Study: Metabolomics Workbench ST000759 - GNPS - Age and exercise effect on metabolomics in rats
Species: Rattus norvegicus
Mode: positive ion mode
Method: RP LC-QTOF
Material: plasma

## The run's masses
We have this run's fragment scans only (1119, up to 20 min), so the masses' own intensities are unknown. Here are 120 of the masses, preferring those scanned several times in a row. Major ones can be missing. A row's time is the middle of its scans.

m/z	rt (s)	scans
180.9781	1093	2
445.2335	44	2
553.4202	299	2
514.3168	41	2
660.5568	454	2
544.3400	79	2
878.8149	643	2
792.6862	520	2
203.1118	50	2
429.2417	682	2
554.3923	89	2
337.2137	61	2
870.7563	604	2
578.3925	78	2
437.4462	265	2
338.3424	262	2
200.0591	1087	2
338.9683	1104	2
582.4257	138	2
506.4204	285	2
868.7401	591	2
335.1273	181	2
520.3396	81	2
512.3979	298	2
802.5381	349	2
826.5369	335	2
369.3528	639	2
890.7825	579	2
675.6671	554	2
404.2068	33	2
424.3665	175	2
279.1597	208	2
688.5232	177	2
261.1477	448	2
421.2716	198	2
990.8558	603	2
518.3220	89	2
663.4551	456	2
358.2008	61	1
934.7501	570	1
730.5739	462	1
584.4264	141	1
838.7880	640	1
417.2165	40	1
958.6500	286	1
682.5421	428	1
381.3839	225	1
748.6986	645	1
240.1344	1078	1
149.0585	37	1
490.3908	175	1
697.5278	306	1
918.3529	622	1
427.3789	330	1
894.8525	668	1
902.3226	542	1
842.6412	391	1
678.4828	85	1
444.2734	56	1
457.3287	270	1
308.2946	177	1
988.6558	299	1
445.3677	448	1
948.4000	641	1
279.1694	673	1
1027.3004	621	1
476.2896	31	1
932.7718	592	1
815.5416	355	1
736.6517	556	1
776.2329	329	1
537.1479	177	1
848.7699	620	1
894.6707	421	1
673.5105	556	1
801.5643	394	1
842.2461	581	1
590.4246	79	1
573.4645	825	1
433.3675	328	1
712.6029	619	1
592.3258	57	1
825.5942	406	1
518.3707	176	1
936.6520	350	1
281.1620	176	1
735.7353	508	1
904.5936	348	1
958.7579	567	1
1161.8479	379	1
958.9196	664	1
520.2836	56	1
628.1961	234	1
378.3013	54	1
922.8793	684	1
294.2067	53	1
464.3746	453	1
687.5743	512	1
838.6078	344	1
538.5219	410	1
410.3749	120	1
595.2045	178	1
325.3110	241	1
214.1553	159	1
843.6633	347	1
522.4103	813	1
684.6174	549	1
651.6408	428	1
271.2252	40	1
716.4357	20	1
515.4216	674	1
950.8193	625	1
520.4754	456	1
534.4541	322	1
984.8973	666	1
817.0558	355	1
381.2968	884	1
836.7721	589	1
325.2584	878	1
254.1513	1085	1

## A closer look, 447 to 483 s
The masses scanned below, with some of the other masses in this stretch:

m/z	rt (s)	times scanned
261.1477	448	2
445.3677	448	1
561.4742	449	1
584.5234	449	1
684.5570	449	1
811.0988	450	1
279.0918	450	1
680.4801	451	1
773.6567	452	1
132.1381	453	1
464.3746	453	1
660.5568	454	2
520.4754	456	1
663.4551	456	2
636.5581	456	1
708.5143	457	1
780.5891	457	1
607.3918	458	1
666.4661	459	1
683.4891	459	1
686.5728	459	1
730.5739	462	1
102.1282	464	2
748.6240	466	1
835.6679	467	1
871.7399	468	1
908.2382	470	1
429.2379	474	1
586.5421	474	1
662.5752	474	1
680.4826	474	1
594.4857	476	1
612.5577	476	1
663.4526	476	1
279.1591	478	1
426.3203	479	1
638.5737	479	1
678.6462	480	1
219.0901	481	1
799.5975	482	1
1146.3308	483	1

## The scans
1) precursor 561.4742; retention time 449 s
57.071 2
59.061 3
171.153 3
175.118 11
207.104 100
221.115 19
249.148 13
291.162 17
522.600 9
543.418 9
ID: Formula candidates: C33H61N4O3+ 0.23.

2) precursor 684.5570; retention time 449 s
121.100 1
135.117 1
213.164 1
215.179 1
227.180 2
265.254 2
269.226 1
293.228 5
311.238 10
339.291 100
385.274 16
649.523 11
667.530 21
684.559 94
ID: DG 18:1_22:6, C43H70O5, [M+NH4]+; diacylglycerol by its class-specific fragments. Chain lengths come from the fragments; sn-positions and double-bond positions are open.
Peaks:
293.228 = C22H29+
311.238 = C22H31O+
339.291 = C21H39O3+
385.274 = C25H37O3+
649.523 = C43H69O4+ loss of H2O + NH3
667.530 = C43H71O5+ loss of NH3
684.559 = C43H74NO5+ precursor

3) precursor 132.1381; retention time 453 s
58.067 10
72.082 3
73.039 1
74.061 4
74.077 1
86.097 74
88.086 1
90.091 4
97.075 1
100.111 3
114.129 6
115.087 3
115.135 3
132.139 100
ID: Likely formula C7H17NO ([M+H]+, ion C7H18NO+). (p = 0.92). Class: Organonitrogen compounds.
Peaks:
74.061 = C3H8NO+ loss of C4H10
86.097 = C5H12N+ loss of C2H6O
90.091 = C4H12NO+ loss of C3H6
100.111 = C6H14N+ loss of CH4O
132.139 = C7H18NO+ precursor

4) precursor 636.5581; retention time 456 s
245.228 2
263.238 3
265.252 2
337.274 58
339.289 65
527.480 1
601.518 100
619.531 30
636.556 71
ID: DG 18:1_18:2, C39H70O5, [M+NH4]+; diacylglycerol by its class-specific fragments.
Peaks:
337.274 = C21H37O3+
339.289 = C21H39O3+
601.518 = C39H69O4+ loss of H2O + NH3
619.531 = C39H71O5+ loss of NH3
636.556 = C39H74NO5+ precursor

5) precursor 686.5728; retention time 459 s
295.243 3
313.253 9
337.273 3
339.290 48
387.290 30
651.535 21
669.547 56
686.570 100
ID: [M+NH4]+ of DG 18:1_22:5, C43H72O5 (rule-based lipid annotation).
Peaks:
295.243 = C22H31+
313.253 = C22H33O+
337.273 = C21H37O3+
339.290 = C21H39O3+
387.290 = C25H39O3+
651.535 = C43H71O4+ loss of H2O + NH3
669.547 = C43H73O5+ loss of NH3
686.570 = C43H76NO5+ precursor

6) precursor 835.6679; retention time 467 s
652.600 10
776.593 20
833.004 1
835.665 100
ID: Lipid SM 42:2;O2 (C47H93N2O6P, [M+Na]+); chains and positions are not fixed. (p = 0.99).
Peaks:
776.593 = C44H84NNaO6P+ loss of C3H9N
835.665 = C47H93N2NaO6P+ precursor

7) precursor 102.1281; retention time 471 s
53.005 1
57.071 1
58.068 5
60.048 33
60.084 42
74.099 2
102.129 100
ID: Ion formula probably C6H16N+.

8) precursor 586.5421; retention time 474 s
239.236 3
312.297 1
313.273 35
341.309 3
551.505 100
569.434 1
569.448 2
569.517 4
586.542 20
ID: Fragments are those of a diacylglycerol. Mass fits DG 16:0_16:0, C35H68O5, as [M+NH4]+. Branching and the place of the chain on the backbone are not determined.
Peaks:
313.273 = C19H37O3+
551.505 = C35H67O4+ loss of H2O + NH3
586.542 = C35H72NO5+ precursor

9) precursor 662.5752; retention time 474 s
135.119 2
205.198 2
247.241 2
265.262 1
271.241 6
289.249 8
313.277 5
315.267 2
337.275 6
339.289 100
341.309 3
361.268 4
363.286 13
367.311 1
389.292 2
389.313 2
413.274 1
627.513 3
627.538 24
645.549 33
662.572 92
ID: The fragments point to diacylglycerol: DG 18:1_20:3, C41H72O5, [M+NH4]+.
Peaks:
271.241 = C20H31+
337.275 = C21H37O3+
339.289 = C21H39O3+
627.538 = C41H71O4+ loss of H2O + NH3
645.549 = C41H73O5+ loss of NH3
662.572 = C41H76NO5+ precursor

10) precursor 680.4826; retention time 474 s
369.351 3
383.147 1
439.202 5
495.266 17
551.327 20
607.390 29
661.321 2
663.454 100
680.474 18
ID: Likely Tris(2,4-di-tert-butylphenyl)phosphate, CC(C)(C)c1ccc(OP(=O)(Oc2ccc(C(C)(C)C)cc2C(C)(C)C)Oc2ccc(C(C)(C)C)cc2C(C)(C)C)c(C(C)(C)C)c1 (C42H63O4P, [M+NH4]+). (p = 0.73).
Possible structures for C42H63O4P [M+NH4]+ (probability):
Tris(2,4-di-tert-butylphenyl)phosphate, CC(C)(C)c1ccc(OP(=O)(Oc2ccc(C(C)(C)C)cc2C(C)(C)C)Oc2ccc(C(C)(C)C)cc2C(C)(C)C)c(C(C)(C)C)c1, p=0.73
tris(3,5-ditert-butylphenyl) phosphate, CC(C)(C)c1cc(OP(=O)(Oc2cc(C(C)(C)C)cc(C(C)(C)C)c2)Oc2cc(C(C)(C)C)cc(C(C)(C)C)c2)cc(C(C)(C)C)c1, p=0.04
none of these, p=0.23
Peaks:
439.202 = C26H32O4P+
495.266 = C30H40O4P+ loss of C12H27N
551.327 = C34H48O4P+ loss of C8H19N
607.390 = C38H56O4P+ loss of C4H11N
663.454 = C42H64O4P+ loss of NH3
680.474 = C42H67NO4P+ precursor

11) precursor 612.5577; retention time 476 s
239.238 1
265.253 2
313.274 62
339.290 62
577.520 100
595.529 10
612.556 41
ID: Level 3: DG 16:0_18:1 | C37H70O5 | [M+NH4]+.
Peaks:
313.274 = C19H37O3+
339.290 = C21H39O3+
577.520 = C37H69O4+ loss of H2O + NH3
595.529 = C37H71O5+ loss of NH3
612.556 = C37H74NO5+ precursor

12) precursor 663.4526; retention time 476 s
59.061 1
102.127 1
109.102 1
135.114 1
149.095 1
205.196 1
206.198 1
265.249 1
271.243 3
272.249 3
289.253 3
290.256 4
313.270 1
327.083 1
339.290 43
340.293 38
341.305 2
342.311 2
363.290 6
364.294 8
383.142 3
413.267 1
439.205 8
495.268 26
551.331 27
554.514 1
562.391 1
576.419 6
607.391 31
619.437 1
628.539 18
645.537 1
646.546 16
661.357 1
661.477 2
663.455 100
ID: Appears at about the same time as scan 10, and the two masses fit one molecule, C42H63O4P, as [M+NH4]+ there and [M+H]+ here. The ion is then C42H64O4P+.

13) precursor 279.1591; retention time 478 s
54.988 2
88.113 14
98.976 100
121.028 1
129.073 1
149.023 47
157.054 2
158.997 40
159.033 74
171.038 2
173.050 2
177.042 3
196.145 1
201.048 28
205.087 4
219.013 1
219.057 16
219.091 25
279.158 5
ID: Ion formula probably C16H23O4+. May be an in-source fragment. Much of the strong signal is not assigned to this ion.

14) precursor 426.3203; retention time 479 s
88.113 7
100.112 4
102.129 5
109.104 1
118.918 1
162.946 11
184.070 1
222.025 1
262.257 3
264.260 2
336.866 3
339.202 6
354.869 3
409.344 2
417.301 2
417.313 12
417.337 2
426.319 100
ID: Small ions: 102.129 C6H16N+, 100.112 C6H14N+, 88.113 C5H14N+.

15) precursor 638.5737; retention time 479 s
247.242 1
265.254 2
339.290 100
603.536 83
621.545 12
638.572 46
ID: diacylglycerol; DG 18:1_18:1; C39H72O5; [M+NH4]+.
Peaks:
339.290 = C21H39O3+
603.536 = C39H71O4+ loss of H2O + NH3
621.545 = C39H73O5+ loss of NH3
638.572 = C39H76NO5+ precursor

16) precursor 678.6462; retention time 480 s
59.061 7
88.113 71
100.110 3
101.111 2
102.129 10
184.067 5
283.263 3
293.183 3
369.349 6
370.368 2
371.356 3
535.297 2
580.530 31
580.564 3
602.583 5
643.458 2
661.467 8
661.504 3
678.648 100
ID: Small ions: 88.113 C5H14N+, 59.061 C2H7N2+.

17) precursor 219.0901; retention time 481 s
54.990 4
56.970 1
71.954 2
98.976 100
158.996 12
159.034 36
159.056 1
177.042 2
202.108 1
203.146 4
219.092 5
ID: Reads as metal adduct ion. (p = 0.71)

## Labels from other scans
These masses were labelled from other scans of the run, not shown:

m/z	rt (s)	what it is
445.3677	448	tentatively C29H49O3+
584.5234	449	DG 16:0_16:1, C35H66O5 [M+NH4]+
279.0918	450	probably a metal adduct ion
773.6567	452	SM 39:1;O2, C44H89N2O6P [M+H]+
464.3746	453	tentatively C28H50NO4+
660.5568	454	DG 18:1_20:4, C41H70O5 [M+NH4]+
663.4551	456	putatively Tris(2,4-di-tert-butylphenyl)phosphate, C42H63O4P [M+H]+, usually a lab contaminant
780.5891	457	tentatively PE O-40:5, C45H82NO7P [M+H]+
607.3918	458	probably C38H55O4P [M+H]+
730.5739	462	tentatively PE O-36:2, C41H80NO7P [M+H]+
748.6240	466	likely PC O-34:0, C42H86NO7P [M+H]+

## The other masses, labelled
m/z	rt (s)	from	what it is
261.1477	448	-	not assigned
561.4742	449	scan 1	not assigned
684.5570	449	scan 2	DG 18:1_22:6, C43H70O5 [M+NH4]+
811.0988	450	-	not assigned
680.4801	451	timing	probably [M+NH4]+ of the molecule that gives 663.4551 (putatively Tris(2,4-di-tert-butylphenyl)phosphate), usually a lab contaminant
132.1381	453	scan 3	probably C7H17NO [M+H]+
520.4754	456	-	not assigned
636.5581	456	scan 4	DG 18:1_18:2, C39H70O5 [M+NH4]+
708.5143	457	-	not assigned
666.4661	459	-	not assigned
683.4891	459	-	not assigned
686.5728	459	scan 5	DG 18:1_22:5, C43H72O5 [M+NH4]+
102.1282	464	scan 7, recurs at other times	tentatively C6H16N+ (perhaps background, or a peak's tail)
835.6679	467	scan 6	SM 42:2;O2, C47H93N2O6P [M+Na]+
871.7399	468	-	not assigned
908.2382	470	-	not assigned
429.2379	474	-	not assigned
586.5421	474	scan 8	DG 16:0_16:0, C35H68O5 [M+NH4]+
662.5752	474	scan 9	DG 18:1_20:3, C41H72O5 [M+NH4]+
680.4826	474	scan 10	likely Tris(2,4-di-tert-butylphenyl)phosphate, C42H63O4P [M+NH4]+, usually a lab contaminant
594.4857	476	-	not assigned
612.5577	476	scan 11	DG 16:0_18:1, C37H70O5 [M+NH4]+
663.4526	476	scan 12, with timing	probably [M+H]+ of the molecule that gives 680.4826 (likely Tris(2,4-di-tert-butylphenyl)phosphate), usually a lab contaminant
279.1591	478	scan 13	tentatively C16H23O4+ (the spectrum may be mixed)
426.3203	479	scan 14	not assigned
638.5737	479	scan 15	DG 18:1_18:1, C39H72O5 [M+NH4]+
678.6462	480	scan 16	not assigned
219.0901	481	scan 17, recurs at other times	probably a metal adduct ion (perhaps background, or a peak's tail)
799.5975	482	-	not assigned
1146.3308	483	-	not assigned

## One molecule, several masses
- At 456 s, 2 masses probably come from one molecule, putatively Tris(2,4-di-tert-butylphenyl)phosphate (C42H63O4P), usually a lab contaminant: 663.4551 [M+H]+ and 680.4801 [M+NH4]+.
- At 474 s, 2 masses probably come from one molecule, likely Tris(2,4-di-tert-butylphenyl)phosphate (C42H63O4P), usually a lab contaminant: 680.4826 [M+NH4]+ and 663.4526 [M+H]+.